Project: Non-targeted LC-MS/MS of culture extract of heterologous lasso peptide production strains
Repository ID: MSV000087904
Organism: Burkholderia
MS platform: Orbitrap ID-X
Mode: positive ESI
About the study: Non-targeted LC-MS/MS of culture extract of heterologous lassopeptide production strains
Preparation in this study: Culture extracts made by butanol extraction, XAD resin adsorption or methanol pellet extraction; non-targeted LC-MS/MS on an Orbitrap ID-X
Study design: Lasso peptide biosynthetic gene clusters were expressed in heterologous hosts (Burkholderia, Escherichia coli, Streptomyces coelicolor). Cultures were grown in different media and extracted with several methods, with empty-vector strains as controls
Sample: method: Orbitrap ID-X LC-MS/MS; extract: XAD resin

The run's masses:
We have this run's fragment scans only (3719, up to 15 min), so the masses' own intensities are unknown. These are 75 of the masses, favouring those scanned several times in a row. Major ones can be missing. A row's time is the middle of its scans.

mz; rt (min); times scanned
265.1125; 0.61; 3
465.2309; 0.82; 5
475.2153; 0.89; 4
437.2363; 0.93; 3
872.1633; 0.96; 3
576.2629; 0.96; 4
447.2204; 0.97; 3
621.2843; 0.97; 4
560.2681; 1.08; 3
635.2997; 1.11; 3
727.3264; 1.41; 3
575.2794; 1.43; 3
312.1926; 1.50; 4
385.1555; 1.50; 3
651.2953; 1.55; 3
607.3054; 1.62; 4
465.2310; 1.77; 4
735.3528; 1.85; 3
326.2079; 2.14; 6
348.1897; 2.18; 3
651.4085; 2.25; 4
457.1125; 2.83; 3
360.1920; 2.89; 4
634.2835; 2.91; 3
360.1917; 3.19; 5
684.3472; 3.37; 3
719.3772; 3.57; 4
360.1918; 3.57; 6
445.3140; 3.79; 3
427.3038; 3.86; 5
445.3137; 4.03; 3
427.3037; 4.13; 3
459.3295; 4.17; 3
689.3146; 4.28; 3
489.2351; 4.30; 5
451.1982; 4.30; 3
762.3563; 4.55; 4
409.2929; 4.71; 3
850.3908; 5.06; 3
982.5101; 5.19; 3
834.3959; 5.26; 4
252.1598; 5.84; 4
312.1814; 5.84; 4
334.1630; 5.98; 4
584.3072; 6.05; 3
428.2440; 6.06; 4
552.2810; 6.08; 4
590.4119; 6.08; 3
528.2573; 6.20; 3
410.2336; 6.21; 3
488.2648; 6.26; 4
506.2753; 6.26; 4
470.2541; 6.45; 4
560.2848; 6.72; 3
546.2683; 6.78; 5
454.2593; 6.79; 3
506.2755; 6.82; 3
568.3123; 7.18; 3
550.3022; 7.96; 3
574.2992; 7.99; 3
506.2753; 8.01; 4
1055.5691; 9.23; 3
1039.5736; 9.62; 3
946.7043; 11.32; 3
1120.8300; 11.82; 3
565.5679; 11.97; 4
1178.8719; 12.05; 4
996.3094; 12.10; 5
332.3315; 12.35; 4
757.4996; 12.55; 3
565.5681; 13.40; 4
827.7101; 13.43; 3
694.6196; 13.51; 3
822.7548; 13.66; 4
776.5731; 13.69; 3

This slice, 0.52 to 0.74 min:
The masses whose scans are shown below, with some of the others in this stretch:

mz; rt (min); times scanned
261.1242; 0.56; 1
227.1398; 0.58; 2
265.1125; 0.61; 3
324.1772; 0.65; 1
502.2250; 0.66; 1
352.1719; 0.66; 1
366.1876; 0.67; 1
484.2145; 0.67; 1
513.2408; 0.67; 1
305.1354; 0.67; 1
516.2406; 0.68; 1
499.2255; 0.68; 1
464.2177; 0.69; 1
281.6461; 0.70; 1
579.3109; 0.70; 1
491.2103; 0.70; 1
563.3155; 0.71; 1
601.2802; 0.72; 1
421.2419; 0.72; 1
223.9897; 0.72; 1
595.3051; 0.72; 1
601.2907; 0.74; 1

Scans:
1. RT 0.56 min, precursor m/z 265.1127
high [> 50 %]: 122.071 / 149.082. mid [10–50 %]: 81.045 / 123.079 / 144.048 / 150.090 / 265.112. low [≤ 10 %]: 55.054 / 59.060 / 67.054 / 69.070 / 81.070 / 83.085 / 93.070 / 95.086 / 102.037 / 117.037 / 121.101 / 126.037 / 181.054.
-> Composition C12H17N4OS+; not identified further. Estimated probability 1.00.
Peaks: 265.112 precursor; 181.054 C7H9N4S+ (loss of C5H8O); 150.090 C7H10N4+•; 149.082 C7H9N4+; 144.048 C6H10NOS+; 123.079 C6H9N3+•; 122.071 C6H8N3+; 117.037 C5H9OS+; 93.070 C7H9+; 81.045 C4H5N2+; 59.060 C2H7N2+; 55.054 C4H7+

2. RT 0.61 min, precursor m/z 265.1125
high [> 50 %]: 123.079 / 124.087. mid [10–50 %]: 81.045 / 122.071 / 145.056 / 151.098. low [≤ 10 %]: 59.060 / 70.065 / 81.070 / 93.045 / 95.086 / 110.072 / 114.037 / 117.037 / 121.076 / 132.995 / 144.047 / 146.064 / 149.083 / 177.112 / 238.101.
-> Ion formula probably C12H17N4OS+. Estimated probability 0.82.
Peaks: 151.098 C7H11N4+; 144.047 C6H10NOS+; 124.087 C6H10N3+; 123.079 C6H9N3+•; 122.071 C6H8N3+; 114.037 C5H8NS+; 81.045 C4H5N2+

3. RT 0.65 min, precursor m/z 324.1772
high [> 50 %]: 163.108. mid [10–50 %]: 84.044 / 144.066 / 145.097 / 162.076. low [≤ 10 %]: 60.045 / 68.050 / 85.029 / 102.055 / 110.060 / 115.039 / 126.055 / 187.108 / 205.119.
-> Likely formula C12H25N3O7 ([M+H]+, ion C12H26N3O7+). Estimated probability 0.99.
Peaks: 205.119 C8H17N2O4+; 187.108 C8H15N2O3+; 163.108 C6H15N2O3+; 162.076 C6H12NO4+; 145.097 C6H13N2O2+; 144.066 C6H10NO3+; 115.039 C5H7O3+; 102.055 C4H8NO2+; 85.029 C4H5O2+; 84.044 C4H6NO+; 68.050 C4H6N+
Candidates for C12H25N3O7 [M+H]+, with the chance of each: 4-O-(6-Amino-6-deoxy-glucopyranosyl)-2-deoxy-streptamine, NCC1OC(OC2C(N)CC(N)C(O)C2O)C(O)C(O)C1O (27%); Paromamine, NC1CC(N)C(OC2OC(CO)C(O)C(O)C2N)C(O)C1O (21%); Tobramycin, fragment AB or degraded, NC1CC(N)C(OC2OC(CO)C(O)C(N)C2O)C(O)C1O (10%); not listed (42%)

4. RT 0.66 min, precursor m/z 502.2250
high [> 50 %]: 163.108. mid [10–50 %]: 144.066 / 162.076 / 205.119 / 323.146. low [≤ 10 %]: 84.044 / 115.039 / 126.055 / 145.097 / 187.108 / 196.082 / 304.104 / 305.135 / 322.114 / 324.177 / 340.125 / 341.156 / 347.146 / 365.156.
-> Likely formula C18H35N3O13 ([M+H]+, ion C18H36N3O13+). Estimated probability 0.99.
Peaks: 365.156 C14H25N2O9+; 341.156 C12H25N2O9+; 340.125 C12H22NO10+; 323.146 C12H23N2O8+; 322.114 C12H20NO9+; 305.135 C12H21N2O7+; 205.119 C8H17N2O4+; 187.108 C8H15N2O3+; 163.108 C6H15N2O3+; 162.076 C6H12NO4+; 145.097 C6H13N2O2+; 144.066 C6H10NO3+

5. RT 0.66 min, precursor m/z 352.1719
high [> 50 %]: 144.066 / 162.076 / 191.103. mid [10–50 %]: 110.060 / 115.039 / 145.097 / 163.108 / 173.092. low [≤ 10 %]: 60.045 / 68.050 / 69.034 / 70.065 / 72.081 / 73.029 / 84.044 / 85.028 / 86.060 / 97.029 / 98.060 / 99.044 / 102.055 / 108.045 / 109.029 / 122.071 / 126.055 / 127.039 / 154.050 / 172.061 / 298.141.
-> Likely formula C13H25N3O8 ([M+H]+, ion C13H26N3O8+). Estimated probability 0.97. Likely class: Organooxygen compounds.
Peaks: 191.103 C7H15N2O4+; 173.092 C7H13N2O3+; 163.108 C6H15N2O3+; 162.076 C6H12NO4+; 154.050 C7H8NO3+; 145.097 C6H13N2O2+; 144.066 C6H10NO3+; 127.039 C6H7O3+; 126.055 C6H8NO2+; 115.039 C5H7O3+; 110.060 C6H8NO+; 109.029 C6H5O2+; 98.060 C5H8NO+; 84.044 C4H6NO+; 72.081 C4H10N+; 68.050 C4H6N+

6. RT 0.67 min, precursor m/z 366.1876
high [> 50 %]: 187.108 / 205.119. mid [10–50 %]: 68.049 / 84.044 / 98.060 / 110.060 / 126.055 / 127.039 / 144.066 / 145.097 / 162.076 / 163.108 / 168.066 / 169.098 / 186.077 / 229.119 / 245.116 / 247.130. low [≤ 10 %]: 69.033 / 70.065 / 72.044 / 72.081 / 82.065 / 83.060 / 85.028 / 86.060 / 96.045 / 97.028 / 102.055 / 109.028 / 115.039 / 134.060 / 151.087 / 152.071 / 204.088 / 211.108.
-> Likely formula C14H27N3O8 ([M+H]+, ion C14H28N3O8+). Estimated probability 0.93. Likely class: Organooxygen compounds.
Peaks: 247.130 C10H19N2O5+; 245.116 C13H15N3O2+•; 205.119 C8H17N2O4+; 187.108 C8H15N2O3+; 186.077 C8H12NO4+; 169.098 C8H13N2O2+; 168.066 C8H10NO3+; 163.108 C6H15N2O3+; 162.076 C6H12NO4+; 152.071 C8H10NO2+; 151.087 C8H11N2O+; 145.097 C6H13N2O2+; 144.066 C6H10NO3+; 134.060 C8H8NO+; 127.039 C6H7O3+; 126.055 C6H8NO2+; 115.039 C5H7O3+; 110.060 C6H8NO+; 109.028 C6H5O2+; 102.055 C4H8NO2+; 98.060 C5H8NO+; 97.028 C5H5O2+; 96.045 C5H6NO+; 86.060 C4H8NO+; 85.028 C4H5O2+; 84.044 C4H6NO+; 83.060 C4H7N2+; 82.065 C5H8N+; 72.081 C4H10N+; 72.044 C3H6NO+; 70.065 C4H8N+; 69.033 C4H5O+; 68.049 C4H6N+

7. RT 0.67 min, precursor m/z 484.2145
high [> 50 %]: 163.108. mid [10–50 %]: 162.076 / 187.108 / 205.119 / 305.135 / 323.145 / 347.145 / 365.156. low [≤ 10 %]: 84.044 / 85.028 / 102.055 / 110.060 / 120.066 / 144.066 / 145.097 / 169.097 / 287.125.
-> Comes out with scan 4, and the two masses fit one molecule, C18H35N3O13, as [M+H]+ there and [M+H-H2O]+ here. So this ion is probably C18H34N3O12+.
Peaks: 365.156 C14H25N2O9+; 347.145 C14H23N2O8+; 323.145 C12H23N2O8+; 305.135 C12H21N2O7+; 287.125 C12H19N2O6+; 205.119 C8H17N2O4+; 187.108 C8H15N2O3+; 163.108 C6H15N2O3+; 162.076 C6H12NO4+; 145.097 C6H13N2O2+; 144.066 C6H10NO3+; 84.044 C4H6NO+

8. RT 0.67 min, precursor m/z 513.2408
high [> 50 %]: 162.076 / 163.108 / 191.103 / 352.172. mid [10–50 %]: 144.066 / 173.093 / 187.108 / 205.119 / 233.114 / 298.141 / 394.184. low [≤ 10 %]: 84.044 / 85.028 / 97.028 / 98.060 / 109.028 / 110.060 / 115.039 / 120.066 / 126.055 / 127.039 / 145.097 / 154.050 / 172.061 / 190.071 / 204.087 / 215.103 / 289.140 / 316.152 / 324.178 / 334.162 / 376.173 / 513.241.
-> Likely formula C19H36N4O12 ([M+H]+, ion C19H37N4O12+). Estimated probability 0.99. Likely class: Organooxygen compounds.
Peaks: 513.241 precursor; 352.172 C13H26N3O8+; 334.162 C13H24N3O7+; 298.141 C15H22O6+•; 233.114 C9H17N2O5+; 205.119 C8H17N2O4+; 191.103 C7H15N2O4+; 190.071 C7H12NO5+; 187.108 C8H15N2O3+; 173.093 C7H13N2O3+; 172.061 C7H10NO4+; 163.108 C6H15N2O3+; 162.076 C6H12NO4+; 154.050 C7H8NO3+; 145.097 C6H13N2O2+; 144.066 C6H10NO3+; 127.039 C6H7O3+; 126.055 C6H8NO2+; 115.039 C5H7O3+; 97.028 C5H5O2+; 84.044 C4H6NO+

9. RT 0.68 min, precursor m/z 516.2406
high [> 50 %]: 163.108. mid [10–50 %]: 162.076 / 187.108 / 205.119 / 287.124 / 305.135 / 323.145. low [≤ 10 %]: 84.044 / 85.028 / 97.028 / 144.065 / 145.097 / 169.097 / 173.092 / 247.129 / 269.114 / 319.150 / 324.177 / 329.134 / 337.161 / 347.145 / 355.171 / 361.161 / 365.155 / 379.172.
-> Low-mass fragments fit 163.108 C6H15N2O3+, 145.097 C6H13N2O2+, 84.044 C4H6NO+.

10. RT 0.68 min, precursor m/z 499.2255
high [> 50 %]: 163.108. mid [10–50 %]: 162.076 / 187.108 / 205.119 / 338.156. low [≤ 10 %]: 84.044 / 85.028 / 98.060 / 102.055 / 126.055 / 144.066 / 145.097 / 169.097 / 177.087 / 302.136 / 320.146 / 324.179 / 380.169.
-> [M+H]+ of C18H34N4O12; a weak lead is NCC1OC(OC2C(N)CC(N)C(OC3OC(C(=O)O)C(O)C(N)C3O)C2O)C(O)C(O)C1O or something close to it. Estimated probability 0.50.
Peaks: 338.156 C12H24N3O8+; 205.119 C8H17N2O4+; 187.108 C8H15N2O3+; 177.087 C6H13N2O4+; 163.108 C6H15N2O3+; 162.076 C6H12NO4+; 145.097 C6H13N2O2+; 144.066 C6H10NO3+; 84.044 C4H6NO+

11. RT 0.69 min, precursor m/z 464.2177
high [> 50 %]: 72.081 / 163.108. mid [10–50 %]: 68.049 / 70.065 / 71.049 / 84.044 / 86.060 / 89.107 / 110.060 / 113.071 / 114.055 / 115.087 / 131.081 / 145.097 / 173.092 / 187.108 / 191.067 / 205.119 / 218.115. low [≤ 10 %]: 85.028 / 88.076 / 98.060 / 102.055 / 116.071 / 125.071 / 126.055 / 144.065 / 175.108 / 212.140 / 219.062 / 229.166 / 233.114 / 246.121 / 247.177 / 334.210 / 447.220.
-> Low-mass fragments fit 173.092 C7H13N2O3+, 163.108 C6H15N2O3+, 145.097 C6H13N2O2+, 144.065 C6H10NO3+, 131.081 C5H11N2O2+, 126.055 C6H8NO2+, 116.071 C5H10NO2+, 115.087 C5H11N2O+, 114.055 C5H8NO2+, 113.071 C5H9N2O+, 110.060 C6H8NO+, 102.055 C4H8NO2+, 98.060 C5H8NO+, 89.107 C4H13N2+, 88.076 C4H10NO+, 86.060 C4H8NO+, 85.028 C4H5O2+, 84.044 C4H6NO+, 72.081 C4H10N+, 71.049 C4H7O+, 70.065 C4H8N+, 68.049 C4H6N+. Commonly read as 84.044 (glutamate or glutamine fragment), 70.065 (proline immonium), though other structures fit.

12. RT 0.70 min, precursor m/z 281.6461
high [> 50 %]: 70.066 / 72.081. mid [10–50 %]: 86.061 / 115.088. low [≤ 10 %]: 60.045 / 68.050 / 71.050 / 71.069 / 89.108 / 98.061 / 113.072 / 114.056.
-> Low-mass fragments fit 72.081 C4H10N+, 71.050 C4H7O+, 70.066 C4H8N+. Commonly read as 70.066 (proline immonium), though other structures fit.

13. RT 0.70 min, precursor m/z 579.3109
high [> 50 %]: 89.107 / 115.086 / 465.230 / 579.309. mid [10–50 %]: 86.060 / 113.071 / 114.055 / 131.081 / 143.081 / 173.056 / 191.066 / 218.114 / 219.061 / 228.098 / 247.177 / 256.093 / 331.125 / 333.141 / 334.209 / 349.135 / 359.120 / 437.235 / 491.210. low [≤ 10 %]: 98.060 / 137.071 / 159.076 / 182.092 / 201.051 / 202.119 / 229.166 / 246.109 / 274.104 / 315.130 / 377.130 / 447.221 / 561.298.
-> Likely formula C22H42N8O10 ([M+H]+, ion C22H43N8O10+). Estimated probability 0.99.
Peaks: 579.309 precursor; 561.298 C22H41N8O9+ (loss of H2O); 491.210 C18H31N6O10+ (loss of C4H12N2); 465.230 C17H33N6O9+; 437.235 C16H33N6O8+; 377.130 C13H21N4O9+; 359.120 C13H19N4O8+; 349.135 C12H21N4O8+; 334.209 C13H28N5O5+; 333.141 C12H21N4O7+; 331.125 C12H19N4O7+; 256.093 C10H14N3O5+; 247.177 C10H23N4O3+; 246.109 C9H16N3O5+; 229.166 C10H21N4O2+; 228.098 C9H14N3O4+; 219.061 C7H11N2O6+; 218.114 C8H16N3O4+; 202.119 C8H16N3O3+; 201.051 C7H9N2O5+; 191.066 C6H11N2O5+; 182.092 C8H12N3O2+; 173.056 C6H9N2O4+; 159.076 C6H11N2O3+; 143.081 C6H11N2O2+; 137.071 C7H9N2O+; 131.081 C5H11N2O2+; 115.086 C5H11N2O+; 114.055 C5H8NO2+; 113.071 C5H9N2O+; 98.060 C5H8NO+; 89.107 C4H13N2+; 86.060 C4H8NO+

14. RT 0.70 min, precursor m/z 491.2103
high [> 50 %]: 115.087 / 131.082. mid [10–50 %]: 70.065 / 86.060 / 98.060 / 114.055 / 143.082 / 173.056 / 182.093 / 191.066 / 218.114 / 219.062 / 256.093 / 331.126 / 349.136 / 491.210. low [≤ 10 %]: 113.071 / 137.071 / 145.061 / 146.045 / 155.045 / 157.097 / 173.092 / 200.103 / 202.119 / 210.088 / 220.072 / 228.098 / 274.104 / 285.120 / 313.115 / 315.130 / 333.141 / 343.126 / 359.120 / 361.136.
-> Low-mass fragments fit 173.056 C6H9N2O4+, 143.082 C6H11N2O2+, 131.082 C5H11N2O2+, 115.087 C5H11N2O+, 114.055 C5H8NO2+, 113.071 C5H9N2O+, 98.060 C5H8NO+, 86.060 C4H8NO+, 70.065 C4H8N+. Commonly read as 70.065 (proline immonium), though other structures fit. Candidate ion formulas, none certain: C18H31N6O10+ 0.49.

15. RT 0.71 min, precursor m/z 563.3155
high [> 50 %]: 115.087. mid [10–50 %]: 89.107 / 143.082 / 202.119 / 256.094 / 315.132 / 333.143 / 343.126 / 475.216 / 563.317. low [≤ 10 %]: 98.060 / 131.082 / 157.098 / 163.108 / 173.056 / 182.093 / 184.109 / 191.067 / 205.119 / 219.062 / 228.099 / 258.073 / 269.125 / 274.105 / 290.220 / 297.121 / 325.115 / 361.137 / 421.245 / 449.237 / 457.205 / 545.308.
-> Likely formula C22H42N8O9 ([M+H]+, ion C22H43N8O9+). Estimated probability 0.79.
Peaks: 563.317 precursor; 475.216 C18H31N6O9+ (loss of C4H12N2); 449.237 C17H33N6O8+; 333.143 C14H23NO8+•; 315.132 C14H21NO7+•; 274.105 C11H12N7O2+; 202.119 C8H16N3O3+; 184.109 C8H14N3O2+; 182.093 C8H12N3O2+; 163.108 C6H15N2O3+; 157.098 C7H13N2O2+; 143.082 C6H11N2O2+; 115.087 C5H11N2O+; 98.060 C5H8NO+; 89.107 C4H13N2+

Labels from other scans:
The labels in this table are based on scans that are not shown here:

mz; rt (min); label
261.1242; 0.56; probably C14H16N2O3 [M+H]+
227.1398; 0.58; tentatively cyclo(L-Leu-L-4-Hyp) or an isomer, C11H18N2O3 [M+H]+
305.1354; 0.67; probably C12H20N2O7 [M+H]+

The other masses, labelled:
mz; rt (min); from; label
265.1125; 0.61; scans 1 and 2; C12H17N4OS+
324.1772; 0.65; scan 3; probably C12H25N3O7 [M+H]+
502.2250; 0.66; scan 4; probably C18H35N3O13 [M+H]+
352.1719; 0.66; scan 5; probably C13H25N3O8 [M+H]+
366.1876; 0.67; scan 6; probably C14H27N3O8 [M+H]+
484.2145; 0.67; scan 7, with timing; probably [M+H-H2O]+ of the molecule that gives 502.2250 (C18H35N3O13)
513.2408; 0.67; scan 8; probably C19H36N4O12 [M+H]+
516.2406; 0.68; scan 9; unknown
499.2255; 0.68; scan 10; tentatively NCC1OC(OC2C(N)CC(N)C(OC3OC(C(=O)O)C(O)C(N)C3O)C2O)C(O)C(O)C1O or an isomer, C18H34N4O12 [M+H]+
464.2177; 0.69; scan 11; unknown
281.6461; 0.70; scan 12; unknown
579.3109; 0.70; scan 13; probably C22H42N8O10 [M+H]+
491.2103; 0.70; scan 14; unknown
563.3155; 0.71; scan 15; probably C22H42N8O9 [M+H]+
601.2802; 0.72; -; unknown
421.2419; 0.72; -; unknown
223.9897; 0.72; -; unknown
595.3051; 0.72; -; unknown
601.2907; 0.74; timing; probably [M+Na]+ of the molecule that gives 579.3109 (C22H42N8O10)

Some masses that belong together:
- At 0.66 min, 2 masses probably come from one molecule, C18H35N3O13: 502.2250 [M+H]+ and 484.2145 [M+H-H2O]+.
- At 0.70 min, 2 masses probably come from one molecule, C22H42N8O10: 579.3109 [M+H]+ and 601.2907 [M+Na]+.